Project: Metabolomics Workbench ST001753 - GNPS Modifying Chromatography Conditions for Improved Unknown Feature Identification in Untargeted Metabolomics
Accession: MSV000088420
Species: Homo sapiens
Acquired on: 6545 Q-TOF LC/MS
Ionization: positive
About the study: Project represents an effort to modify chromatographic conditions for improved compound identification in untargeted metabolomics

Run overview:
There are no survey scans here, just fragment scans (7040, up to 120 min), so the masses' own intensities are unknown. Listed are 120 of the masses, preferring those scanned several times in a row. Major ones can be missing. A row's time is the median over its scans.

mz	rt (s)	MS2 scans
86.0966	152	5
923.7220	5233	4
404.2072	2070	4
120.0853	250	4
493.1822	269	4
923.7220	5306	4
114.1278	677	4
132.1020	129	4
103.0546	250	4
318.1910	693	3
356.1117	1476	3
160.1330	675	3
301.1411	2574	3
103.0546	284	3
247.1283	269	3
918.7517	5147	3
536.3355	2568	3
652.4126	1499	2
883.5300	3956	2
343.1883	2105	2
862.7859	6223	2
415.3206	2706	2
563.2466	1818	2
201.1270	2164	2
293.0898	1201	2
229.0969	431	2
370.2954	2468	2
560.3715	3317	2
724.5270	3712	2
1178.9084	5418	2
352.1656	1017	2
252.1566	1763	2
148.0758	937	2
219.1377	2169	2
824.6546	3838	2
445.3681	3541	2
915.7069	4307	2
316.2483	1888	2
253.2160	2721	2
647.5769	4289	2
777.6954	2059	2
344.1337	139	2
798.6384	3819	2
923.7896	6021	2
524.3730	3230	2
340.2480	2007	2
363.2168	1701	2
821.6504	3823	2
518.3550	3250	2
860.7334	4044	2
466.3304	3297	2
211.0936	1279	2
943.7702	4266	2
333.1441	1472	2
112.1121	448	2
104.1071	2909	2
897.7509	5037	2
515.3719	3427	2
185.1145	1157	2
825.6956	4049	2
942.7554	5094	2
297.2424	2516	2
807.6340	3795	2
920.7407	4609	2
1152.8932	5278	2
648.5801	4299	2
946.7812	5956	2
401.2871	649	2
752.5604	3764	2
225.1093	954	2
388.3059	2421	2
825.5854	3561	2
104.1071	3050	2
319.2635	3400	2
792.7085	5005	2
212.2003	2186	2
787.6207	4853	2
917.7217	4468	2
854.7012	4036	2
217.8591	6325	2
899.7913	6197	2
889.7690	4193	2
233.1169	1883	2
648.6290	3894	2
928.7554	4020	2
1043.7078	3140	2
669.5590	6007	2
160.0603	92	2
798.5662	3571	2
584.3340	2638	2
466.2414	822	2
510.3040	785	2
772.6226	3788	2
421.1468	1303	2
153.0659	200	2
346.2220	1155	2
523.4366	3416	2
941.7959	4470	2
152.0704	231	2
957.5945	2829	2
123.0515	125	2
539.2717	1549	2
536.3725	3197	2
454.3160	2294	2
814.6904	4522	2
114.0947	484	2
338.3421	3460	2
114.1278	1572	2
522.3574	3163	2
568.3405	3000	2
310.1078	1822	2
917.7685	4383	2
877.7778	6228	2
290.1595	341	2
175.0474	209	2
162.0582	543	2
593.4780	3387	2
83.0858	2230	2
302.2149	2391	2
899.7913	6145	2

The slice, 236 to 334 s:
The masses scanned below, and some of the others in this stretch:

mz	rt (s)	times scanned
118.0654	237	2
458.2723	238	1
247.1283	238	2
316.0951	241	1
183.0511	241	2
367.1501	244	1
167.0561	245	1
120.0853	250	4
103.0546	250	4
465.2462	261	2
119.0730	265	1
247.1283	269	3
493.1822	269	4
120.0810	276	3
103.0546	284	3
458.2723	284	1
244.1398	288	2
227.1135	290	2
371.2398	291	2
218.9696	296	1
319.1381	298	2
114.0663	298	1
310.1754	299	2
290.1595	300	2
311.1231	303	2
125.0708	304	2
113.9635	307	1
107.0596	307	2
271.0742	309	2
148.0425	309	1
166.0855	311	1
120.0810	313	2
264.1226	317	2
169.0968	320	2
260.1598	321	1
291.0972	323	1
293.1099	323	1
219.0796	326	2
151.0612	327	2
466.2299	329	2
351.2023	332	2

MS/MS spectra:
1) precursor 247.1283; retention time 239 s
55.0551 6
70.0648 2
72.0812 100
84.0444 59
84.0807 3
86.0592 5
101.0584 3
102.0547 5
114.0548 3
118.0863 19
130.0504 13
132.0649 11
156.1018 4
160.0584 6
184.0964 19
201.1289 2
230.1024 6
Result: Tentatively gamma-glutamylvaline, CC(C)C(NC(=O)CCC(N)C(=O)O)C(=O)O or a related isomer (C10H18N2O5, [M+H]+).
Peak formulas, by exact mass: 230.1024 C10H16NO5+ (loss of NH3); 184.0964 C9H14NO3+ (loss of CH5NO2); 132.0649 C5H10NO3+; 130.0504 C5H8NO3+; 118.0863 C5H12NO2+; 102.0547 C4H8NO2+; 86.0592 C4H8NO+; 84.0444 C4H6NO+; 72.0812 C4H10N+
Ranked candidates for C10H18N2O5 [M+H]+: gamma-glutamylvaline, CC(C)C(NC(=O)CCC(N)C(=O)O)C(=O)O 0.40; 2-amino-5-[[(1S)-1-carboxybutyl]amino]-5-oxopentanoic acid, CCCC(NC(=O)CCC(N)C(=O)O)C(=O)O 0.04; none of these 0.56

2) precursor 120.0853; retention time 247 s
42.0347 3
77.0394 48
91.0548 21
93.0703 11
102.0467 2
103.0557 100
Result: Unassigned.

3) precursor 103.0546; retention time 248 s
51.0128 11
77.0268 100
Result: Best ion formula, uncertain: C8H7+. A better scan would help confirm this. Much of the strong signal is not assigned to this ion.

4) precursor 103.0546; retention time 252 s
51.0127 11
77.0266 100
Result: Best ion formula, uncertain: C8H7+. A better scan would help confirm this. Much of the strong signal is not assigned to this ion.

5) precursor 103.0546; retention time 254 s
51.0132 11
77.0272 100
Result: The ion is C8H7+. A better scan would help confirm this. Much of the strong signal is not assigned to this ion.

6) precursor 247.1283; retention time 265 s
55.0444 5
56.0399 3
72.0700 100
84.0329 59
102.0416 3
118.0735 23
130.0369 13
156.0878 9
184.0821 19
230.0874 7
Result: The ion is C10H19N2O5+. A better scan would help confirm this. Much of the strong signal is not assigned to this ion.

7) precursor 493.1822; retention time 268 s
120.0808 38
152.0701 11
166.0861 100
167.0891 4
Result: Tentative formulas, best first: C24H33N2O5S2+, score 0.15. Fragments with one fitting formula: 152.0701 C8H10NO2+, 120.0808 C8H10N+. Possible markers: 120.0808 (phenylalanine immonium).

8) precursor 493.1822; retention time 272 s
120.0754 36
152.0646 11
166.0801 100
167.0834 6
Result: Unassigned.

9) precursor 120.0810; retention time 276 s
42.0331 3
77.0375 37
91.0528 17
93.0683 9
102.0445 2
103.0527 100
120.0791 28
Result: Best ion formula, uncertain: C8H10N+. The call may need more than this one scan.

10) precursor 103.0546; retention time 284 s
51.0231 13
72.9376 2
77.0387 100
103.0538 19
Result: Best ion formula, uncertain: C8H7+.
Peak formulas, by exact mass: 103.0538 precursor; 77.0387 C6H5+ (loss of C2H2); 51.0231 C4H3+ (loss of C4H4)

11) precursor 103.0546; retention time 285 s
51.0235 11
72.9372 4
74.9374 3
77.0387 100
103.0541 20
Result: Best ion formula, uncertain: C8H7+. Class: Benzene and substituted derivatives.
Peak formulas, by exact mass: 103.0541 precursor; 77.0387 C6H5+ (loss of C2H2); 51.0235 C4H3+ (loss of C4H4)

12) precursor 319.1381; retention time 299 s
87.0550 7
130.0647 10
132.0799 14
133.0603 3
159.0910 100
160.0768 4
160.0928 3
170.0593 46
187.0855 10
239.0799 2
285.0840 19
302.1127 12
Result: [M+H]+ of C15H18N4O4; probably Trp-Asn, NC(=O)CC(NC(=O)C(N)Cc1c[nH]c2ccccc12)C(=O)O or a near isomer. Class: Carboxylic acids and derivatives.
Peak formulas, by exact mass: 302.1127 C15H16N3O4+ (loss of NH3); 187.0855 C11H11N2O+; 170.0593 C11H8NO+; 159.0910 C10H11N2+; 132.0799 C9H10N+; 130.0647 C9H8N+; 87.0550 C3H7N2O+

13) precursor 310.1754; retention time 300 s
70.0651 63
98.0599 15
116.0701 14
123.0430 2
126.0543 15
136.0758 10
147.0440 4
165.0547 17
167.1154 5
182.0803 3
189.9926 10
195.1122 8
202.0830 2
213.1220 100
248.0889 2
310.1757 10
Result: Tentatively Pro-Pro-Pro, O=C(O)C1CCCN1C(=O)C1CCCN1C(=O)C1CCCN1 or a related isomer (C15H23N3O4, [M+H]+). Class: Polypeptides.
Peak formulas, by exact mass: 310.1757 precursor; 213.1220 C10H17N2O3+ (loss of C5H7NO); 195.1122 C10H15N2O2+; 165.0547 C9H9O3+; 136.0758 C8H10NO+; 126.0543 C6H8NO2+; 116.0701 C5H10NO2+; 98.0599 C5H8NO+; 70.0651 C4H8N+
Ranked candidates for C15H23N3O4 [M+H]+: Pro-Pro-Pro, O=C(O)C1CCCN1C(=O)C1CCCN1C(=O)C1CCCN1 0.45; none of these 0.55

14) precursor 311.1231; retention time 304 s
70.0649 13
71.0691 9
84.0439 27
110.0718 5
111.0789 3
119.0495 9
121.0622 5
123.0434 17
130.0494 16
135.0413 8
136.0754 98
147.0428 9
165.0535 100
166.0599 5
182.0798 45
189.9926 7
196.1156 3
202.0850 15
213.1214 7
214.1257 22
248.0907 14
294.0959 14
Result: Likely Glutamyltyrosine, NC(CCC(=O)NC(Cc1ccc(O)cc1)C(=O)O)C(=O)O (C14H18N2O6, [M+H]+).
Peak formulas, by exact mass: 294.0959 C14H16NO6+ (loss of NH3); 248.0907 C13H14NO4+ (loss of CH5NO2); 202.0850 C12H12NO2+; 165.0535 C9H9O3+; 147.0428 C9H7O2+; 136.0754 C8H10NO+ tyrosine immonium; 130.0494 C5H8NO3+; 123.0434 C7H7O2+; 119.0495 C8H7O+; 84.0439 C4H6NO+; 70.0649 C4H8N+
Ranked candidates for C14H18N2O6 [M+H]+: Glutamyltyrosine, NC(CCC(=O)NC(Cc1ccc(O)cc1)C(=O)O)C(=O)O 0.86; none of these 0.14

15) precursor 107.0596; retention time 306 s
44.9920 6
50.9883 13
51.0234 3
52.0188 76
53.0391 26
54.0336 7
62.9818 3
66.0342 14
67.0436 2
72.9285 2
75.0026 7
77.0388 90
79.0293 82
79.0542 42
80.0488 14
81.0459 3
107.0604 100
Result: Ion C6H7N2+, likely [M+H]+ of C6H6N2; structure open.
Peak formulas, by exact mass: 107.0604 precursor; 80.0488 C5H6N+ (loss of HCN); 79.0293 C4H3N2+ (loss of C2H4); 66.0342 C4H4N+ (loss of C2H3N); 54.0336 C3H4N+ (loss of C3H3N); 53.0391 C4H5+ (loss of C2H2N2); 52.0188 C3H2N+ (loss of C3H5N)

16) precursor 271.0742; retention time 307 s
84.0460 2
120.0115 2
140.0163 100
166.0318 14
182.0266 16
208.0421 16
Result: Likely 3-(Cystein-S-yl)paracetamol, CC(=O)Nc1ccc(O)c(SCC(N)C(=O)O)c1 (C11H14N2O4S, [M+H]+). Class: Carboxylic acids and derivatives.
Peak formulas, by exact mass: 208.0421 C10H10NO2S+ (loss of CH5NO2); 182.0266 C8H8NO2S+ (loss of C3H7NO2); 166.0318 C8H8NOS+; 140.0163 C6H6NOS+
Ranked candidates for C11H14N2O4S [M+H]+: 3-(Cystein-S-yl)paracetamol, CC(=O)Nc1ccc(O)c(SCC(N)C(=O)O)c1 0.73; none of these 0.27

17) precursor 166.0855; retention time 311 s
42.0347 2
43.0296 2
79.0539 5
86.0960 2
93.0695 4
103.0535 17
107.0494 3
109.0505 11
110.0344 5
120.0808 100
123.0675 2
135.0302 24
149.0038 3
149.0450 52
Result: Ion C9H12NO2+, likely [M+H]+ of C9H11NO2; structure open.
Peak formulas, by exact mass: 120.0808 C8H10N+ (loss of CH2O2); 103.0535 C8H7+ (loss of CH5NO2); 79.0539 C6H7+ (loss of C3H5NO2)
Ranked candidates: Cinnamic acid, O=C(O)C=Cc1ccccc1 as [M+NH4]+ 0.08; Phenylalanine, NC(Cc1ccccc1)C(=O)O as [M+H]+ 0.05; none of these 0.87

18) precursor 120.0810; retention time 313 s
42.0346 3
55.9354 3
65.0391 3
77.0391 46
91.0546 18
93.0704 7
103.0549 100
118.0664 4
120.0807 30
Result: Best ion formula, uncertain: C8H10N+. Possibly formed in the source.
Peak formulas, by exact mass: 120.0807 precursor; 103.0549 C8H7+ (loss of NH3); 93.0704 C7H9+ (loss of HCN); 91.0546 C7H7+ (loss of CH3N); 77.0391 C6H5+ (loss of C2H5N)

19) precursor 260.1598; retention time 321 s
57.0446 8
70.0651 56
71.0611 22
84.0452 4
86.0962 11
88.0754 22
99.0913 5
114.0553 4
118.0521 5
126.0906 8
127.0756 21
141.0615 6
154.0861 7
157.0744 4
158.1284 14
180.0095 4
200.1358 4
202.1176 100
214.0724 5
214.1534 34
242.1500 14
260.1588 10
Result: Best ion formula, uncertain: C11H22N3O4+.
Peak formulas, by exact mass: 260.1588 precursor; 242.1500 C11H20N3O3+ (loss of H2O); 202.1176 C8H16N3O3+ (loss of C3H6O); 158.1284 C7H16N3O+; 154.0861 C8H12NO2+; 127.0756 C7H11O2+; 126.0906 C7H12NO+; 114.0553 C5H8NO2+; 99.0913 C5H11N2+; 88.0754 C4H10NO+; 86.0962 C5H12N+; 84.0452 C4H6NO+; 71.0611 C3H7N2+; 70.0651 C4H8N+; 57.0446 C2H5N2+

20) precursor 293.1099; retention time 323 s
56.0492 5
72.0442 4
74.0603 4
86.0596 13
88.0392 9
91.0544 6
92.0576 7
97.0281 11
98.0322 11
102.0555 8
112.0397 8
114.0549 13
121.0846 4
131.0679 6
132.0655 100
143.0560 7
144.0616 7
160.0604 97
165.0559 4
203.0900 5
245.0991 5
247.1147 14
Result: Fragments with one fitting formula: 132.0655 C5H10NO3+, 114.0549 C5H8NO2+, 112.0397 C5H6NO2+, 102.0555 C4H8NO2+, 97.0281 C5H5O2+, 91.0544 C7H7+, 88.0392 C3H6NO2+, 86.0596 C4H8NO+.

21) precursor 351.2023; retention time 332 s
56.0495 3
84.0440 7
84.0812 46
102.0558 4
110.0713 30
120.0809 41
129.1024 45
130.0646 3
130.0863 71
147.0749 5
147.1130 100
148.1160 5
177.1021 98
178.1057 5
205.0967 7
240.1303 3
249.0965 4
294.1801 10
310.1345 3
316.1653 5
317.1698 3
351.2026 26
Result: Tentatively glycylphenylalanyllysine, NCCCCC(NC(=O)C(Cc1ccccc1)NC(=O)CN)C(=O)O or a related isomer (C17H26N4O4, [M+H]+).
Peak formulas, by exact mass: 351.2026 precursor; 316.1653 C17H22N3O3+ (loss of H2O + NH3); 294.1801 C15H24N3O3+ (loss of C2H3NO); 205.0967 C11H13N2O2+; 177.1021 C10H13N2O+; 147.1130 C6H15N2O2+; 130.0863 C6H12NO2+; 129.1024 C6H13N2O+; 120.0809 C8H10N+; 110.0713 C5H8N3+; 84.0812 C5H10N+; 84.0440 C4H6NO+

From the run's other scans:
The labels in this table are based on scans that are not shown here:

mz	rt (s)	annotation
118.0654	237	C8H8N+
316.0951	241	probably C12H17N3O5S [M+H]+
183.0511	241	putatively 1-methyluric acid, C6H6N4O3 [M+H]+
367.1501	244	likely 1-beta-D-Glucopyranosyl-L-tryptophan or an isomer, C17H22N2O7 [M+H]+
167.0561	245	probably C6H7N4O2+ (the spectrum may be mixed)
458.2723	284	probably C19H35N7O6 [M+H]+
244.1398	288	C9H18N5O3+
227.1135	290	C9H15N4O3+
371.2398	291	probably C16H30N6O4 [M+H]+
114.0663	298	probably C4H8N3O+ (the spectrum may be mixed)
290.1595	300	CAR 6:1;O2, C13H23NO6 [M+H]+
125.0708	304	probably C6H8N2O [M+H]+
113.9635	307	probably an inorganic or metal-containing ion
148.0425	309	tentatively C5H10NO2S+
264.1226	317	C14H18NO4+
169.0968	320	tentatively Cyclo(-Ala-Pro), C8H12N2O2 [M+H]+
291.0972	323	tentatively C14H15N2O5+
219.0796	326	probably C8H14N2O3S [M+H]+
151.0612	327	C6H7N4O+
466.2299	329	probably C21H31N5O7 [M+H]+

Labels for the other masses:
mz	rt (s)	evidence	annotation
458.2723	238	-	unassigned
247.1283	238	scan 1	tentatively gamma-glutamylvaline or an isomer, C10H18N2O5 [M+H]+
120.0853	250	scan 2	unassigned
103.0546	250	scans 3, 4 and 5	tentatively C8H7+ (the spectrum may be mixed)
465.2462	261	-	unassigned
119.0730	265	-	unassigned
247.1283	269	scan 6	probably C10H19N2O5+ (the spectrum may be mixed)
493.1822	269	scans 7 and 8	unassigned
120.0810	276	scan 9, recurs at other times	tentatively C8H10N+ (perhaps background, or a peak's tail)
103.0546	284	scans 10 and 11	tentatively C8H7+
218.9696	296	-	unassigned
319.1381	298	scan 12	likely Trp-Asn or an isomer, C15H18N4O4 [M+H]+
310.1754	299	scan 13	tentatively Pro-Pro-Pro or an isomer, C15H23N3O4 [M+H]+
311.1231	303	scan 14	likely Glutamyltyrosine, C14H18N2O6 [M+H]+
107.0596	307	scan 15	probably C6H6N2 [M+H]+
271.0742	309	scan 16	likely 3-(Cystein-S-yl)paracetamol, C11H14N2O4S [M+H]+
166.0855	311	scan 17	probably C9H11NO2 [M+H]+
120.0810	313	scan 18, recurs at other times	tentatively C8H10N+ (perhaps background, or a peak's tail)
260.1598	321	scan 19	tentatively C11H22N3O4+
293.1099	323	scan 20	unassigned
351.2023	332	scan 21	tentatively glycylphenylalanyllysine or an isomer, C17H26N4O4 [M+H]+